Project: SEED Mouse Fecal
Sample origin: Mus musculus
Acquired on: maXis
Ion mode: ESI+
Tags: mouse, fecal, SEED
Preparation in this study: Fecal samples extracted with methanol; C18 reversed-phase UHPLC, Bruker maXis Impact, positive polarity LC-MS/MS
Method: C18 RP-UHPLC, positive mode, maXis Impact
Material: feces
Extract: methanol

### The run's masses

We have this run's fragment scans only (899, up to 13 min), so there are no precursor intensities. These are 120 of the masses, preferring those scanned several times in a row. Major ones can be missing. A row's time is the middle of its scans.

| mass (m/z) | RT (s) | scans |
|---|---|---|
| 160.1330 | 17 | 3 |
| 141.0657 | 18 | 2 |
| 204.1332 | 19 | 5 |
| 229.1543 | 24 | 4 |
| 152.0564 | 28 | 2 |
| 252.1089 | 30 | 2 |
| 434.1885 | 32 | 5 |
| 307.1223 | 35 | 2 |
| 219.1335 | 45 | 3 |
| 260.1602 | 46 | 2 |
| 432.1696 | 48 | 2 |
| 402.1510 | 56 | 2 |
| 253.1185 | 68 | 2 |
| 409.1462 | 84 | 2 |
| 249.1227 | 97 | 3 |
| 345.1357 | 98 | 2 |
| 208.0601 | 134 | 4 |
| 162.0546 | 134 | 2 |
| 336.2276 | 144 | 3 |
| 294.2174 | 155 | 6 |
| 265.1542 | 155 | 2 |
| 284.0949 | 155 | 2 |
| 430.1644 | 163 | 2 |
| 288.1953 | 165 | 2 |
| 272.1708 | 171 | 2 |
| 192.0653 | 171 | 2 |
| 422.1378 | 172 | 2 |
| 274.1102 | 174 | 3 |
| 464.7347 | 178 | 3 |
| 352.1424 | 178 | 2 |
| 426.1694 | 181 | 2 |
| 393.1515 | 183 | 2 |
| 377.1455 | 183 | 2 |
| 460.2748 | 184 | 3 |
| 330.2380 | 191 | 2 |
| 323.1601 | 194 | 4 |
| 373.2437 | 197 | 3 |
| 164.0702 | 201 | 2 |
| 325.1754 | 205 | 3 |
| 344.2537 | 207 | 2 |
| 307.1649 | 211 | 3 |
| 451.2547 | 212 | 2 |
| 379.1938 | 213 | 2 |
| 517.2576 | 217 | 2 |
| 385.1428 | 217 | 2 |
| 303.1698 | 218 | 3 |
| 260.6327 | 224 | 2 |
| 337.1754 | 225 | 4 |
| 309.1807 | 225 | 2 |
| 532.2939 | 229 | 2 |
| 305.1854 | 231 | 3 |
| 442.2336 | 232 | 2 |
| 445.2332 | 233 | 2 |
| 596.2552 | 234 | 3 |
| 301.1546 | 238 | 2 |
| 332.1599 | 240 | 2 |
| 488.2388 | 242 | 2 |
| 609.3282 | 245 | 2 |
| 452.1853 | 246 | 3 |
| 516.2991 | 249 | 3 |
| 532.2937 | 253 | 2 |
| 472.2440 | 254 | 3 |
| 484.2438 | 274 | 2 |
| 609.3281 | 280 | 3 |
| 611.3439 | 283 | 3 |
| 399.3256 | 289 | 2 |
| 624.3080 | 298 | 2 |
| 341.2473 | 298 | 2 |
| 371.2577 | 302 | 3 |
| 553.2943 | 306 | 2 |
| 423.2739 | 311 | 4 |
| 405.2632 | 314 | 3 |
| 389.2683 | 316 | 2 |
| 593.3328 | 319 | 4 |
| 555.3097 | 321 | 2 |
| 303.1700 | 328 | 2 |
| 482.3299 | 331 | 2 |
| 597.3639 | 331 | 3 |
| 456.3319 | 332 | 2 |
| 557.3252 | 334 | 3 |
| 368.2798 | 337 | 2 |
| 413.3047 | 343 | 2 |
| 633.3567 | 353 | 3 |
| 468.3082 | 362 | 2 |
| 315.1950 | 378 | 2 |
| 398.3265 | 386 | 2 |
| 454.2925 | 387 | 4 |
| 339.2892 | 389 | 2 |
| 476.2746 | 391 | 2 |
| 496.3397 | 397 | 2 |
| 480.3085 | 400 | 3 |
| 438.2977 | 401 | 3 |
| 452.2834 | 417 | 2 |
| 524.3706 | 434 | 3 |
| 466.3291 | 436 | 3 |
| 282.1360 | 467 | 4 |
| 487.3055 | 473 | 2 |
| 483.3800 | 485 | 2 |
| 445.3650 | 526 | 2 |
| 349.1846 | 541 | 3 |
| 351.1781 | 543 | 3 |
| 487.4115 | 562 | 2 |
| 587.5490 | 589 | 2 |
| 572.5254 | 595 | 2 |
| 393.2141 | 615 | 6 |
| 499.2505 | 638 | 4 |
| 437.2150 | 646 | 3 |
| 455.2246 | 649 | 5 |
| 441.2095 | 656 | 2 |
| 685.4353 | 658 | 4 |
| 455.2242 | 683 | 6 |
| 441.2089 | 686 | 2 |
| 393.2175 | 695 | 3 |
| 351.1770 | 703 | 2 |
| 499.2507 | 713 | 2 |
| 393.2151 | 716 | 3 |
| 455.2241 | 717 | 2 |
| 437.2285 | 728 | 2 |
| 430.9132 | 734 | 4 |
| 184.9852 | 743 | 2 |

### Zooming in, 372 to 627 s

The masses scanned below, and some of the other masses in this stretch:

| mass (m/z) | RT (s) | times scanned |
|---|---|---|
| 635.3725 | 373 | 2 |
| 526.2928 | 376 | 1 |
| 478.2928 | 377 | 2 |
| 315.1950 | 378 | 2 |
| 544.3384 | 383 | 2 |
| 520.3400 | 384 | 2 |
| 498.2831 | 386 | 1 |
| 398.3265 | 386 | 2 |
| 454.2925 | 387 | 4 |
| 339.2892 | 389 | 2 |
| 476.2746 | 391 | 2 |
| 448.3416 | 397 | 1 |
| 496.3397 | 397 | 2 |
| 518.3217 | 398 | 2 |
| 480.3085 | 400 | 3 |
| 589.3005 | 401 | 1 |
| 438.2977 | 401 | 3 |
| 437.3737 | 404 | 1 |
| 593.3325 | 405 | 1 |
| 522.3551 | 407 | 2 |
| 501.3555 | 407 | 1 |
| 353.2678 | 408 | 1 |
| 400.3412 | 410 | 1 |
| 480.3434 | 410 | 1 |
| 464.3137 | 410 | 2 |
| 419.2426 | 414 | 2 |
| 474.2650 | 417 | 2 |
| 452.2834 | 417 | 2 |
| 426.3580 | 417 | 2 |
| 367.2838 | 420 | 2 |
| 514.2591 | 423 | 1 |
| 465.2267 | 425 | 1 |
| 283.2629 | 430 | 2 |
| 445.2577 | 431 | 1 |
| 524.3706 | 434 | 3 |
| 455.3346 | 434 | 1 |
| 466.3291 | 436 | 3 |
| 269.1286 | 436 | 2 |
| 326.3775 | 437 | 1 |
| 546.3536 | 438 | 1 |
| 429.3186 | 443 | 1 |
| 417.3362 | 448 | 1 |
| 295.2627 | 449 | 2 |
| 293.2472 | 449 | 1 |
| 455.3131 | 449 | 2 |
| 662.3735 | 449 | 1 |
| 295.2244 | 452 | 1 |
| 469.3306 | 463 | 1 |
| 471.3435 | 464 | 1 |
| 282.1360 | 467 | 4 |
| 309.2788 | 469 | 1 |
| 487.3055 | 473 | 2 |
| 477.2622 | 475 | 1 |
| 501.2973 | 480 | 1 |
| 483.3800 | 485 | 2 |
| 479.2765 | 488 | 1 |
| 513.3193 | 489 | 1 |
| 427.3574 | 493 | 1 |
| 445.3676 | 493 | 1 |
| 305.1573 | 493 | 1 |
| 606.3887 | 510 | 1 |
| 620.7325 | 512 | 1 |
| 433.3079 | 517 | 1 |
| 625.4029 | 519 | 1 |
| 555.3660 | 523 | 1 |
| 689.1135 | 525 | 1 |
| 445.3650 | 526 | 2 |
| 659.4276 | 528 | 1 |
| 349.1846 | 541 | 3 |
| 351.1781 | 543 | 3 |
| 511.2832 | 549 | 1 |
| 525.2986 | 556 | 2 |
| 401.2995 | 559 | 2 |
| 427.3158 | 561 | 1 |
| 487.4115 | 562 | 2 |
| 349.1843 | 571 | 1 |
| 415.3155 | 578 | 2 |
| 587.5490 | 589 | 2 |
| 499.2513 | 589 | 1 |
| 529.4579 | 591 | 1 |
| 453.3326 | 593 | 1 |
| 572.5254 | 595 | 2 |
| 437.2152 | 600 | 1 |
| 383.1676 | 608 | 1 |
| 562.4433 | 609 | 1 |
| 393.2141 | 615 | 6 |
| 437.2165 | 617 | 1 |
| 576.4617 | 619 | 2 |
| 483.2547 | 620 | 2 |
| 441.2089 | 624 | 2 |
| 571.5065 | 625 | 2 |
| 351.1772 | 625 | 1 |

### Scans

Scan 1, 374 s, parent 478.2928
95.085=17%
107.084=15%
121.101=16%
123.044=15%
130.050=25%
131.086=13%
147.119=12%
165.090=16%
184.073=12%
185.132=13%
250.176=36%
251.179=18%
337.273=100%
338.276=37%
Composition C23H45NO7P+; not identified further. Class: Glycerophospholipids.
Peak formulas, by exact mass:
  337.273 C21H37O3+
  185.132 C14H17+
  184.073 C5H15NO4P+
  165.090 C10H13O2+
  131.086 C10H11+
  130.050 C5H8NO3+
  123.044 C7H7O2+
  121.101 C9H13+
  107.084 C8H11+
  95.085 C7H11+

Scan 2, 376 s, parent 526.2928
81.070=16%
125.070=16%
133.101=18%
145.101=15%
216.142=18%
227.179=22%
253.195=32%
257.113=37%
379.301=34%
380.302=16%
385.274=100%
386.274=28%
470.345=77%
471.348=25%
[M+H]+ of LPE 22:6, C27H44NO7P (rule-based lipid annotation).
Peak formulas, by exact mass:
  385.274 C25H37O3+
  253.195 C19H25+
  227.179 C17H23+
  145.101 C11H13+
  133.101 C10H13+
  81.070 C6H9+

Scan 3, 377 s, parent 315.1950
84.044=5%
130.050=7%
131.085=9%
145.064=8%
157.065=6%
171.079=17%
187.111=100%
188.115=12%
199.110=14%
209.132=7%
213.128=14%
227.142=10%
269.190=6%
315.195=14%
[M+H]+, C20H26O3, c1cc2c(cc1C(C)C)C(=O)CC1C(C)(C(=O)O)CCCC21C, 1,4a-dimethyl-9-oxo-7-propan-2-yl-3,4,10,10a-tetrahydro-2H-phenanthrene-1-carboxylic acid [level 2]. (Lipids and lipid-like molecules / Prenol lipids).
Peak formulas, by exact mass:
  315.195 C20H27O3+ (precursor)
  227.142 C16H19O+
  213.128 C15H17O+
  209.132 C16H17+
  187.111 C13H15O+
  171.079 C12H11O+
  157.065 C11H9O+
  145.064 C10H9O+
  131.085 C10H11+

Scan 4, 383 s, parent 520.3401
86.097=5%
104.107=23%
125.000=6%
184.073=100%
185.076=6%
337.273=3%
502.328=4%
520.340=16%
[M+H]+ of LPC 18:2, C26H50NO7P (rule-based lipid annotation).
Peak formulas, by exact mass:
  520.340 C26H51NO7P+ (precursor)
  502.328 C26H49NO6P+
  184.073 C5H15NO4P+
  125.000 C2H6O4P+
  104.107 C5H14NO+
  86.097 C5H12N+

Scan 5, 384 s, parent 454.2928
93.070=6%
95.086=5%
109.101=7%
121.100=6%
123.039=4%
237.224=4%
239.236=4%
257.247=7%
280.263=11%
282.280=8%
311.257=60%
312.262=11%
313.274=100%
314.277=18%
lysophosphatidylethanolamine; LPE 16:0; C21H44NO7P; [M+H]+.
Peak formulas, by exact mass:
  313.274 C19H37O3+
  311.257 C19H35O3+
  280.263 C18H34NO+
  257.247 C16H33O2+
  109.101 C8H13+
  95.086 C7H11+
  93.070 C7H9+

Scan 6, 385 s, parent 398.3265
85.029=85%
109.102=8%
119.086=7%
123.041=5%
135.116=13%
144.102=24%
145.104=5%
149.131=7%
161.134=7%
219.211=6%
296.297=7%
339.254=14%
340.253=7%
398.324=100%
[M+H]+ of CAR 16:1, C23H43NO4 (rule-based lipid annotation).
Peak formulas, by exact mass:
  398.324 C23H44NO4+ (precursor)
  219.211 C16H27+
  144.102 C7H14NO2+
  135.116 C10H15+
  119.086 C9H11+
  109.102 C8H13+
  85.029 C4H5O2+

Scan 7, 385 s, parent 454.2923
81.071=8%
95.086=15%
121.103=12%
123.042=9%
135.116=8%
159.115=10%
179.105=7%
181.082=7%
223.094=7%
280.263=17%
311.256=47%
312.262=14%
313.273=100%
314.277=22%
lysophosphatidylethanolamine; LPE 16:0; C21H44NO7P; [M+H]+. Branching and the place of the chain on the backbone are not determined.
Peak formulas, by exact mass:
  313.273 C19H37O3+
  311.256 C19H35O3+
  280.263 C18H34NO+
  179.105 C11H15O2+
  135.116 C10H15+
  95.086 C7H11+

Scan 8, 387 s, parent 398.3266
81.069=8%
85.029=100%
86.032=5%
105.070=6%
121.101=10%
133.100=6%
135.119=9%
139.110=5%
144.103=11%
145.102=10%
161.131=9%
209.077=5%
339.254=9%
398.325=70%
Fragments are those of a acylcarnitine. Mass fits CAR 16:1, C23H43NO4, as [M+H]+.
Peak formulas, by exact mass:
  398.325 C23H44NO4+ (precursor)
  161.131 C12H17+
  144.103 C7H14NO2+
  121.101 C9H13+
  105.070 C8H9+
  85.029 C4H5O2+
  81.069 C6H9+

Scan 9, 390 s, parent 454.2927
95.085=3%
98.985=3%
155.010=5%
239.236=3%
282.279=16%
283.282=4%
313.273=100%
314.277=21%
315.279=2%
[M+H]+ of LPE 16:0, C21H44NO7P (rule-based lipid annotation).
Peak formulas, by exact mass:
  313.273 C19H37O3+
  282.279 C18H36NO+
  155.010 C3H8O5P+

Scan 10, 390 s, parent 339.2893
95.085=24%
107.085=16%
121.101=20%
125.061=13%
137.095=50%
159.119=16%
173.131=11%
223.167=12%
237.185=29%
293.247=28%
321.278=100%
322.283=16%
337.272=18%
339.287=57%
Composition C21H39O3+; not identified further.
Peak formulas, by exact mass:
  339.287 C21H39O3+ (precursor)
  321.278 C21H37O2+
  293.247 C19H33O2+
  237.185 C15H25O2+
  137.095 C9H13O+
  121.101 C9H13+
  107.085 C8H11+
  95.085 C7H11+

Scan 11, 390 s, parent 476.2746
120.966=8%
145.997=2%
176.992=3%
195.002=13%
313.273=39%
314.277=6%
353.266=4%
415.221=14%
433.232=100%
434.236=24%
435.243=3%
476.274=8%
Appears at about the same time as scan 5, and the two masses fit one molecule, C21H44NO7P, as [M+H]+ there and [M+Na]+ here. [M+Na]+ of LPE 16:0, C21H44NO7P; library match, given at the level the spectrum supports. Class: lysophosphatidylethanolamine.
Peak formulas, by exact mass:
  476.274 C21H44NNaO7P+ (precursor)
  433.232 C19H39NaO7P+
  415.221 C19H37NaO6P+
  353.266 C19H38NaO4+
  313.273 C19H37O3+
  195.002 C3H9NaO6P+
  176.992 C3H7NaO5P+
  145.997 C2H6NNaO3P+

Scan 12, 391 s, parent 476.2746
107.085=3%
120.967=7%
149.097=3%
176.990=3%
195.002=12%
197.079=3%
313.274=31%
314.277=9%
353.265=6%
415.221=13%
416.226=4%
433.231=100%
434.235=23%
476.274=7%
Appears at about the same time as scan 5, and the two masses fit one molecule, C21H44NO7P, as [M+H]+ there and [M+Na]+ here. Level 3: C21H44NO7P | [M+Na]+ | LPE 16:0 or isomer. Belongs to lysophosphatidylethanolamine.
Peak formulas, by exact mass:
  476.274 C21H44NNaO7P+ (precursor)
  433.231 C19H39NaO7P+
  415.221 C19H37NaO6P+
  353.265 C19H38NaO4+
  313.274 C19H37O3+
  195.002 C3H9NaO6P+

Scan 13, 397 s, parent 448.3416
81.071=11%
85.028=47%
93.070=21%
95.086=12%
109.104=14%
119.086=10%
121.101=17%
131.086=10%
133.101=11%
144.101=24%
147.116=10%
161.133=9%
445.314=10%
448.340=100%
Composition C27H46NO4+; not identified further. Class: Fatty Acyls.
Peak formulas, by exact mass:
  448.340 C27H46NO4+ (precursor)
  147.116 C11H15+
  144.101 C7H14NO2+
  133.101 C10H13+
  131.086 C10H11+
  121.101 C9H13+
  119.086 C9H11+
  95.086 C7H11+
  93.070 C7H9+
  85.028 C4H5O2+

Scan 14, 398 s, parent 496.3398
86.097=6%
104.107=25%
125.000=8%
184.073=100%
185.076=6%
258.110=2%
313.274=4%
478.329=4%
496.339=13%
LPC 16:0, C24H50NO7P, [M+H]+; lysophosphatidylcholine by its class-specific fragments.
Peak formulas, by exact mass:
  496.339 C24H51NO7P+ (precursor)
  478.329 C24H49NO6P+
  313.274 C19H37O3+
  184.073 C5H15NO4P+
  125.000 C2H6O4P+
  104.107 C5H14NO+
  86.097 C5H12N+

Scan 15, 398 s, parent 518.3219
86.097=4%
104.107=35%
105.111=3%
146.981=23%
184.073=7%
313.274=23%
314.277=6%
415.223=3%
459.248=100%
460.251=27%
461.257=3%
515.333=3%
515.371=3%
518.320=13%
Comes out with scan 14, and together they fit one molecule, C24H50NO7P, as [M+H]+ there and [M+Na]+ here. [M+Na]+ of C24H50NO7P. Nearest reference: LPC 16:0; the fit is partial. Compound class: lysophosphatidylcholine.
Peak formulas, by exact mass:
  518.320 C24H50NNaO7P+ (precursor)
  459.248 C21H41NaO7P+
  146.981 C2H5NaO4P+
  104.107 C5H14NO+

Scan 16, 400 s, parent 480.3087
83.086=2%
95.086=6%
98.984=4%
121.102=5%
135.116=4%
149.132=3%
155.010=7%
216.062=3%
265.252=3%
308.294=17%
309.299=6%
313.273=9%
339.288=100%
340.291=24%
Level 3: LPE 18:1 | C23H46NO7P | [M+H]+.
Peak formulas, by exact mass:
  339.288 C21H39O3+
  313.273 C19H37O3+
  308.294 C20H38NO+
  155.010 C3H8O5P+
  95.086 C7H11+

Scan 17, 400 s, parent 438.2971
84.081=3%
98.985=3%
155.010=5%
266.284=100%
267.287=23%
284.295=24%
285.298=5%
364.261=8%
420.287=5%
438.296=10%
Lipid LPE O-16:1 (C21H44NO6P, [M+H]+), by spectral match. Compound class: ether lysophosphatidylethanolamine.
Peak formulas, by exact mass:
  438.296 C21H45NO6P+ (precursor)
  420.287 C21H43NO5P+
  364.261 C18H39NO4P+
  284.295 C18H38NO+
  266.284 C18H36N+
  155.010 C3H8O5P+
  98.985 H4O4P+
  84.081 C5H10N+

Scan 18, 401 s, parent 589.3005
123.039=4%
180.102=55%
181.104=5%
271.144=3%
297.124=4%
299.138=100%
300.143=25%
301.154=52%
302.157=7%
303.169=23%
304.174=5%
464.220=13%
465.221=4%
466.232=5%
Tentatively C=CC1=C(C)C(Cc2[nH]c(Cc3[nH]c(C=C4NC(=O)C(C)=C4CC)c(C)c3CCC(=O)O)c(CCC(=O)O)c2C)NC1=O or a related isomer (C33H40N4O6, [M+H]+). Class: Tetrapyrroles and derivatives.
Peak formulas, by exact mass:
  466.232 C26H32N3O5+
  464.220 C31H30NO3+
  303.169 C17H23N2O3+
  301.154 C17H21N2O3+
  299.138 C17H19N2O3+
  297.124 C17H17N2O3+
  180.102 C10H14NO2+
  123.039 C2H7N2O4+

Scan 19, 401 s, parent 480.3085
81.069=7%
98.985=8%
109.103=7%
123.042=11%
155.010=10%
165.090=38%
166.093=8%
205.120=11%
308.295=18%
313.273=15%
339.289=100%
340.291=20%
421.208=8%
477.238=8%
Fragments are those of a lysophosphatidylethanolamine. Mass fits LPE 18:1, C23H46NO7P, as [M+H]+.
Peak formulas, by exact mass:
  339.289 C21H39O3+
  313.273 C19H37O3+
  308.295 C20H38NO+
  165.090 C10H13O2+
  155.010 C3H8O5P+
  81.069 C6H9+

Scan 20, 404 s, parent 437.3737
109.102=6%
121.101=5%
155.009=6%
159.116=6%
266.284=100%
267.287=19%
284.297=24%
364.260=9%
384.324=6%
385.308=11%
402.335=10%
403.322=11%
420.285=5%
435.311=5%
Candidate ion formulas, none certain: C26H49N2O3+ 0.25.

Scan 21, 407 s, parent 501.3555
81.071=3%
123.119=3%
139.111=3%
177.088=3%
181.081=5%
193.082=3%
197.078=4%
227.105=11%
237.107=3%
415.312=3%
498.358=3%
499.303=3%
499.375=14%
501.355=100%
Not annotated.

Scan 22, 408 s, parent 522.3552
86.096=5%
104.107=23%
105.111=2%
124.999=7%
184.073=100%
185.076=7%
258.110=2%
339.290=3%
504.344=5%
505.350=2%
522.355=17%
LPC 18:1, C26H52NO7P, [M+H]+; lysophosphatidylcholine by its class-specific fragments.
Peak formulas, by exact mass:
  522.355 C26H53NO7P+ (precursor)
  504.344 C26H51NO6P+
  184.073 C5H15NO4P+
  124.999 C2H6O4P+
  104.107 C5H14NO+
  86.096 C5H12N+

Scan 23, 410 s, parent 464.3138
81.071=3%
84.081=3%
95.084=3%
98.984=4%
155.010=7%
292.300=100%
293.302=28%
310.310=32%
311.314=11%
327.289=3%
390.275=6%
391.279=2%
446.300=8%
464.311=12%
C23H47NO6P+; most likely C23H46NO6P as [M+H]+. No structure assigned. Class: Glycerophospholipids.
Chance of each structure for C23H46NO6P [M+H]+:
  CCCCCC=CCC=CCCCCCCCCNCCOP(=O)(O)OCC(O)CO (in silico) (0.14)
  something else (0.86)
Peak formulas, by exact mass:
  464.311 C23H47NO6P+ (precursor)
  390.275 C20H41NO4P+
  310.310 C20H40NO+
  292.300 C20H38N+
  155.010 C3H8O5P+

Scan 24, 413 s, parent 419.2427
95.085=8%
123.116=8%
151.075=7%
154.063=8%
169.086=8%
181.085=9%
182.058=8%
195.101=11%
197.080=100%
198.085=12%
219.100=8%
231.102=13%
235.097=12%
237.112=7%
Composition C24H35O6+; not identified further. Class: Prenol lipids.
Peak formulas, by exact mass:
  237.112 C13H17O4+
  231.102 C14H15O3+
  197.080 C10H13O4+
  195.101 C11H15O3+
  181.085 C10H13O3+
  169.086 C9H13O3+
  151.075 C9H11O2+
  123.116 C9H15+
  95.085 C7H11+

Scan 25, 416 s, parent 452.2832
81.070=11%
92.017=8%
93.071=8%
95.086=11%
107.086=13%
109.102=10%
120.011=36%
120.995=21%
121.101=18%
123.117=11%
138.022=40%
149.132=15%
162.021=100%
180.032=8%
Tentatively CC(=O)NC(CS(=O)CC=C(C)CCC=C(C)CCC=C(C)CCC=C(C)C)C(=O)O (C25H41NO4S, [M+H]+).
Chance of each structure for C25H41NO4S [M+H]+:
  CC(=O)NC(CS(=O)CC=C(C)CCC=C(C)CCC=C(C)CCC=C(C)C)C(=O)O (0.56)
  something else (0.44)
Peak formulas, by exact mass:
  180.032 C5H10NO4S+
  162.021 C5H8NO3S+
  149.132 C11H17+
  138.022 C3H8NO3S+
  123.117 C9H15+
  121.101 C9H13+
  120.995 C3H5O3S+
  120.011 C3H6NO2S+
  109.102 C8H13+
  107.086 C8H11+
  95.086 C7H11+
  92.017 C2H6NOS+
  81.070 C6H9+

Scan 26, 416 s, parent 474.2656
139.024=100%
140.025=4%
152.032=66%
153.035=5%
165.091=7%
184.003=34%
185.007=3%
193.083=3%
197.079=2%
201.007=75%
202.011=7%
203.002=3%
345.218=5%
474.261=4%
Appears at about the same time as scan 25, and together they fit one molecule, C25H41NO4S, as [M+H]+ there and [M+Na]+ here. That would make the ion C25H41NNaO4S+.
Chance of each structure for C25H41NO4S [M+Na]+:
  CC(=O)NC(CS(=O)CC=C(C)CCC=C(C)CCC=C(C)CCC=C(C)C)C(=O)O (0.48)
  something else (0.52)
Peak formulas, by exact mass:
  474.261 C25H41NNaO4S+ (precursor)
  165.091 C10H13O2+
  152.032 C5H7NNaO3+

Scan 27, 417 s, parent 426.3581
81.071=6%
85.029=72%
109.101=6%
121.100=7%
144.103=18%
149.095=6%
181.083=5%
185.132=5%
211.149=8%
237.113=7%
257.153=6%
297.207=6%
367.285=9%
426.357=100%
Fragments are those of a acylcarnitine. Mass fits CAR 18:1, C25H47NO4, as [M+H]+. Double-bond position and branching are not determined.
Peak formulas, by exact mass:
  426.357 C25H48NO4+ (precursor)
  185.132 C14H17+
  149.095 C10H13O+
  121.100 C9H13+
  109.101 C8H13+
  85.029 C4H5O2+

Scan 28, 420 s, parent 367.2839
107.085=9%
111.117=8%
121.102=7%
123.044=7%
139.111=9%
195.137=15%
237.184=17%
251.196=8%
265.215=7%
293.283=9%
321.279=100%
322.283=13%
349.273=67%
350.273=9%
Composition C22H39O4+; not identified further. Possibly formed in the source.
Peak formulas, by exact mass:
  349.273 C22H37O3+
  321.279 C21H37O2+
  293.283 C20H37O+
  265.215 C17H29O2+
  237.184 C15H25O2+
  195.137 C12H19O2+
  139.111 C9H15O+
  123.044 C7H7O2+
  121.102 C9H13+
  111.117 C8H15+
  107.085 C8H11+

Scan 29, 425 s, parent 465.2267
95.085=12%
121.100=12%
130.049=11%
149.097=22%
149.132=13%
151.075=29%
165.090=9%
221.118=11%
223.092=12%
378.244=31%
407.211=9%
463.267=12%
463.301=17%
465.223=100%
Fragments with one fitting formula: 149.132 C11H17+, 95.085 C7H11+.

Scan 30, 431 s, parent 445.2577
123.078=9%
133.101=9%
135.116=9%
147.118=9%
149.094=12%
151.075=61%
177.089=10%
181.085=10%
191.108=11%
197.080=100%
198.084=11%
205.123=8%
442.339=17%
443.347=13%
Composition C26H37O6+; not identified further.
Peak formulas, by exact mass:
  197.080 C10H13O4+
  181.085 C10H13O3+
  151.075 C9H11O2+
  135.116 C10H15+
  133.101 C10H13+

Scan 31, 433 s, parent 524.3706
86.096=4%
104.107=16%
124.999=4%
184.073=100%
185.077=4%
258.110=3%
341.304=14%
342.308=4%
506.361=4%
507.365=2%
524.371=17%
lysophosphatidylcholine; LPC 18:0; C26H54NO7P; [M+H]+.
Peak formulas, by exact mass:
  524.371 C26H55NO7P+ (precursor)
  341.304 C21H41O3+
  184.073 C5H15NO4P+
  104.107 C5H14NO+
  86.096 C5H12N+

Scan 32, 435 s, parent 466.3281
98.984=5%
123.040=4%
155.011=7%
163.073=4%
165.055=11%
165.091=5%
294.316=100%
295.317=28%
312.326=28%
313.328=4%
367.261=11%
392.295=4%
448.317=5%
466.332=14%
C23H49NO6P+; most likely C23H48NO6P as [M+H]+. No structure assigned. Class: Glycerophospholipids.
Chance of each structure for C23H48NO6P [M+H]+:
  CCCCCCCCC=CCCCCCCCCNCCOP(=O)(O)OCC(O)CO (in silico) (0.09)
  something else (0.91)
Peak formulas, by exact mass:
  466.332 C23H49NO6P+ (precursor)
  448.317 C23H47NO5P+
  367.261 C18H40O5P+
  312.326 C20H42NO+
  294.316 C20H40N+
  165.091 C10H13O2+
  165.055 C9H9O3+
  98.984 H4O4P+

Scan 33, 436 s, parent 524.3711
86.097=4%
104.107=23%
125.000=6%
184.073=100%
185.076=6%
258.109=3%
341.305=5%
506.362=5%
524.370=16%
LPC 18:0, C26H54NO7P, [M+H]+; lysophosphatidylcholine by its class-specific fragments. Branching and the place of the chain on the backbone are not determined.
Peak formulas, by exact mass:
  524.370 C26H55NO7P+ (precursor)
  341.305 C21H41O3+
  184.073 C5H15NO4P+
  125.000 C2H6O4P+
  104.107 C5H14NO+
  86.097 C5H12N+

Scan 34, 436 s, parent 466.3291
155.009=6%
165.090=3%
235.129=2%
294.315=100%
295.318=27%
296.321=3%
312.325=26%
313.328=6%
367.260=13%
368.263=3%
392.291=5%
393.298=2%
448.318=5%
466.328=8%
C23H49NO6P+; most likely C23H48NO6P as [M+H]+. No structure assigned. Class: Glycerophospholipids.
Chance of each structure for C23H48NO6P [M+H]+:
  CCCCCCCCC=CCCCCCCCCNCCOP(=O)(O)OCC(O)CO (in silico) (0.09)
  something else (0.91)
Peak formulas, by exact mass:
  466.328 C23H49NO6P+ (precursor)
  448.318 C23H47NO5P+
  392.291 C20H43NO4P+
  367.260 C18H40O5P+
  312.325 C20H42NO+
  294.315 C20H40N+
  155.009 C3H8O5P+

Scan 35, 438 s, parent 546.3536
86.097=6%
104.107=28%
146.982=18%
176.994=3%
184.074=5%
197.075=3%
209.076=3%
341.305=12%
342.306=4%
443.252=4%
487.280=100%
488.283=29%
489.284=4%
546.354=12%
Appears at about the same time as scan 31, and together they fit one molecule, C26H54NO7P, as [M+H]+ there and [M+Na]+ here. [M+Na]+ of C26H54NO7P. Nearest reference: LPC 18:0; the fit is partial. The spectrum gives chain length, not branching or attachment site. Class: lysophosphatidylcholine.
Peak formulas, by exact mass:
  546.354 C26H54NNaO7P+ (precursor)
  487.280 C23H45NaO7P+
  341.305 C21H41O3+
  146.982 C2H5NaO4P+
  104.107 C5H14NO+
  86.097 C5H12N+

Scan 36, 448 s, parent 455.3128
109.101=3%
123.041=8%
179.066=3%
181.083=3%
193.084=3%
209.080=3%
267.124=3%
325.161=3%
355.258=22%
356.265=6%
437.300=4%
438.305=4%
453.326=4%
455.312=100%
Ion formula probably C27H44NaO4+.

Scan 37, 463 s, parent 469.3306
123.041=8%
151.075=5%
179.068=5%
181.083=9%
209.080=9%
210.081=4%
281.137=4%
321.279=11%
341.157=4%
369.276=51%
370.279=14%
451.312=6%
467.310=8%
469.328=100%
Ion formula probably C30H45O4+.

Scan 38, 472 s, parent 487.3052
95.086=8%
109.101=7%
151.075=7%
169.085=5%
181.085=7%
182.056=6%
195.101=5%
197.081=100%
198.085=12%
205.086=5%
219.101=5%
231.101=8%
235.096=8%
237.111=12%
Composition C29H43O6+; not identified further. Class: Prenol lipids.
Peak formulas, by exact mass:
  237.111 C13H17O4+
  235.096 C13H15O4+
  231.101 C14H15O3+
  219.101 C13H15O3+
  205.086 C12H13O3+
  197.081 C10H13O4+
  195.101 C11H15O3+
  181.085 C10H13O3+
  169.085 C9H13O3+
  151.075 C9H11O2+
  109.101 C8H13+

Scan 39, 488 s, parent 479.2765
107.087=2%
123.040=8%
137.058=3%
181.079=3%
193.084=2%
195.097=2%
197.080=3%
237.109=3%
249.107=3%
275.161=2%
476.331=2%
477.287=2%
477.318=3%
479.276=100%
No annotation.

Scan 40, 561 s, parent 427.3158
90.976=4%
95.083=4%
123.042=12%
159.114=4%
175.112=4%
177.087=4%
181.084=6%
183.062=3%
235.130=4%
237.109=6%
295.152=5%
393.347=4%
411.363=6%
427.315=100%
Unassigned.

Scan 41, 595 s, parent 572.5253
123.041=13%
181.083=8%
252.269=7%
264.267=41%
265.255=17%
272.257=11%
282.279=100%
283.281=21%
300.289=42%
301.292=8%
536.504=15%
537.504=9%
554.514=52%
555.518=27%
C34H70NO5+; most likely C34H69NO5 as [M+H]+. No structure assigned.
Peak formulas, by exact mass:
  554.514 C34H68NO4+
  536.504 C34H66NO3+
  300.289 C18H38NO2+
  282.279 C18H36NO+
  272.257 C16H34NO2+
  264.267 C18H34N+
  252.269 C17H34N+

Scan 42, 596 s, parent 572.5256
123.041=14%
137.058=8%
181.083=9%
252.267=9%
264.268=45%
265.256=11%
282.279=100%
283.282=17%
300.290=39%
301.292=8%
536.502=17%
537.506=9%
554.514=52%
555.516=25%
C34H70NO5+; most likely C34H69NO5 as [M+H]+. No structure assigned.
Peak formulas, by exact mass:
  554.514 C34H68NO4+
  536.502 C34H66NO3+
  300.290 C18H38NO2+
  282.279 C18H36NO+
  264.268 C18H34N+

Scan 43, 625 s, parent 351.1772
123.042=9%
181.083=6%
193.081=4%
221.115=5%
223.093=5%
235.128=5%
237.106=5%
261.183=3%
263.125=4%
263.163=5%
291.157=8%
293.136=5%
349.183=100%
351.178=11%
Ion formula probably C17H28NaO6+. The call may need more than this one scan. Some main peaks are unassigned, so the spectrum may be mixed.

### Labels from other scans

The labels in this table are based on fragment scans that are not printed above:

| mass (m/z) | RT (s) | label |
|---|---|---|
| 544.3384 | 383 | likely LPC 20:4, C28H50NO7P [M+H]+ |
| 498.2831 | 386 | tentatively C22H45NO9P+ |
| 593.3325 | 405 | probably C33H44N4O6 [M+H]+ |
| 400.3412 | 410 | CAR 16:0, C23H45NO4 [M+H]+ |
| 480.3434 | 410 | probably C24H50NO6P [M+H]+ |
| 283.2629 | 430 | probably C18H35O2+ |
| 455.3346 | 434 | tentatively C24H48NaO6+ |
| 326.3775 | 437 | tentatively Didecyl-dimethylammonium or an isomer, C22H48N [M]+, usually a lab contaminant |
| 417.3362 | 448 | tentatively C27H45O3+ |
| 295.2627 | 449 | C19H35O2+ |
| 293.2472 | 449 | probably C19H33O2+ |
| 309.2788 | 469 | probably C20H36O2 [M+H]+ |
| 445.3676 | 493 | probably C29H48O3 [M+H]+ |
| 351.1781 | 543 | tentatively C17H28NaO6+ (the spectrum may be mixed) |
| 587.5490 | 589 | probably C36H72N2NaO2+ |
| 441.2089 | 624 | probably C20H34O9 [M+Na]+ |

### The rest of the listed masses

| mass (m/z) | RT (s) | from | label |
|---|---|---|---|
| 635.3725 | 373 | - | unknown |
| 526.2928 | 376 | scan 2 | LPE 22:6, C27H44NO7P [M+H]+ |
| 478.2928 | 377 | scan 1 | C23H45NO7P+ |
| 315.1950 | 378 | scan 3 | putatively 1,4a-dimethyl-9-oxo-7-propan-2-yl-3,4,10,10a-tetrahydro-2H-phenanthrene-1-carboxylic acid, C20H26O3 [M+H]+ |
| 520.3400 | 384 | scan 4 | LPC 18:2, C26H50NO7P [M+H]+ |
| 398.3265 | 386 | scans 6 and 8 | CAR 16:1, C23H43NO4 [M+H]+ |
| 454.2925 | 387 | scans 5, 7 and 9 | LPE 16:0, C21H44NO7P [M+H]+ |
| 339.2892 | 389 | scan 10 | C21H39O3+ |
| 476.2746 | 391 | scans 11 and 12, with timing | probably [M+Na]+ of the molecule that gives 454.2925 (LPE 16:0) |
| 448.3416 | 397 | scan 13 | C27H46NO4+ |
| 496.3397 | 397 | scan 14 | LPC 16:0, C24H50NO7P [M+H]+ |
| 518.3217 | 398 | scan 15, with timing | probably [M+Na]+ of the molecule that gives 496.3397 (LPC 16:0) |
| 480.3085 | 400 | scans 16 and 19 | LPE 18:1, C23H46NO7P [M+H]+ |
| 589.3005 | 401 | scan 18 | tentatively C=CC1=C(C)C(Cc2[nH]c(Cc3[nH]c(C=C4NC(=O)C(C)=C4CC)c(C)c3CCC(=O)O)c(CCC(=O)O)c2C)NC1=O or an isomer, C33H40N4O6 [M+H]+ |
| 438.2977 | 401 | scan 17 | putatively LPE O-16:1, C21H44NO6P [M+H]+ |
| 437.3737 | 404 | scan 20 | unknown |
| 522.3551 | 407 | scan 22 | LPC 18:1, C26H52NO7P [M+H]+ |
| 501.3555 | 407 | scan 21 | unknown |
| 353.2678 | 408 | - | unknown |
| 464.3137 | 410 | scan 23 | probably C23H46NO6P [M+H]+ |
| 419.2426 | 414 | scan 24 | C24H35O6+ |
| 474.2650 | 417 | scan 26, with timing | probably [M+Na]+ of the molecule that gives 452.2834 (C25H41NO4S) |
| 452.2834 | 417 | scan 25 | tentatively CC(=O)NC(CS(=O)CC=C(C)CCC=C(C)CCC=C(C)CCC=C(C)C)C(=O)O, C25H41NO4S [M+H]+ |
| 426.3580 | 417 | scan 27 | CAR 18:1, C25H47NO4 [M+H]+ |
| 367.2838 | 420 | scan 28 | C22H39O4+ |
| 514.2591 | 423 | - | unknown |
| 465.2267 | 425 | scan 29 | unknown |
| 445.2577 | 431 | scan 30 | C26H37O6+ |
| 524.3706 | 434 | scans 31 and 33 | LPC 18:0, C26H54NO7P [M+H]+ |
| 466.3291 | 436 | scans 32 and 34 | probably C23H48NO6P [M+H]+ |
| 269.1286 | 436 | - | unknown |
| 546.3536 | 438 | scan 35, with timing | probably [M+Na]+ of the molecule that gives 524.3706 (LPC 18:0) |
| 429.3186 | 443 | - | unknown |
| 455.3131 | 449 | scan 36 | tentatively C27H44NaO4+ |
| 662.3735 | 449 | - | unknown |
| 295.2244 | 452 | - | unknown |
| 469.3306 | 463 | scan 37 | tentatively C30H45O4+ |
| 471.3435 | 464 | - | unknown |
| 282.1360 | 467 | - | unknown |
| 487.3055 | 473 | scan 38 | C29H43O6+ |
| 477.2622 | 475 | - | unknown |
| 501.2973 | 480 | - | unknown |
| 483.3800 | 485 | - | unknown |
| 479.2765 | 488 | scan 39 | unknown |
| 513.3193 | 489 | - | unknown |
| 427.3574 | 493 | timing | probably [M+H-H2O]+ of the molecule that gives 445.3676 (C29H48O3) |
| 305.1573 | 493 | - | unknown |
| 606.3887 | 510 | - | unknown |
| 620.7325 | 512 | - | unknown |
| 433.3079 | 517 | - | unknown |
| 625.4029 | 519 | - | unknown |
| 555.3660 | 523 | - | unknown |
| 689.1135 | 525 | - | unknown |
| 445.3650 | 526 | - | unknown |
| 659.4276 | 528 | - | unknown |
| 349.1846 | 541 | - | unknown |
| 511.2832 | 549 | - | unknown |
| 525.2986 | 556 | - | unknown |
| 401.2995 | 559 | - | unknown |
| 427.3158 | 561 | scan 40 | unknown |
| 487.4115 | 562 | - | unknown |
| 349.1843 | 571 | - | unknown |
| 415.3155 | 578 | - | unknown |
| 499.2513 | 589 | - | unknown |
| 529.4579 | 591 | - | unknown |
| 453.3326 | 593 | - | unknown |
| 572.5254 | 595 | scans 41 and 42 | probably C34H69NO5 [M+H]+ |
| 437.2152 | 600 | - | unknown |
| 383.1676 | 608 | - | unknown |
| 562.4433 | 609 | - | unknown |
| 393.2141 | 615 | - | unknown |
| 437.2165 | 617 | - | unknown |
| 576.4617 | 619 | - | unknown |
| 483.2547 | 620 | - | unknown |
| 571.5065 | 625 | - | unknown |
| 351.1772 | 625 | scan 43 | tentatively C17H28NaO6+ (the spectrum may be mixed) |

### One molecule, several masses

- At 387 s, 2 masses probably come from one molecule, LPE 16:0 (C21H44NO7P): 454.2925 [M+H]+ and 476.2746 [M+Na]+.
- At 397 s, 2 masses probably come from one molecule, LPC 16:0 (C24H50NO7P): 496.3397 [M+H]+ and 518.3217 [M+Na]+.
- At 417 s, 2 masses probably come from one molecule, tentatively CC(=O)NC(CS(=O)CC=C(C)CCC=C(C)CCC=C(C)CCC=C(C)C)C(=O)O (C25H41NO4S): 452.2834 [M+H]+ and 474.2650 [M+Na]+.
- At 434 s, 2 masses probably come from one molecule, LPC 18:0 (C26H54NO7P): 524.3706 [M+H]+ and 546.3536 [M+Na]+.
- At 493 s, 2 masses probably come from one molecule, C29H48O3: 445.3676 [M+H]+ and 427.3574 [M+H-H2O]+.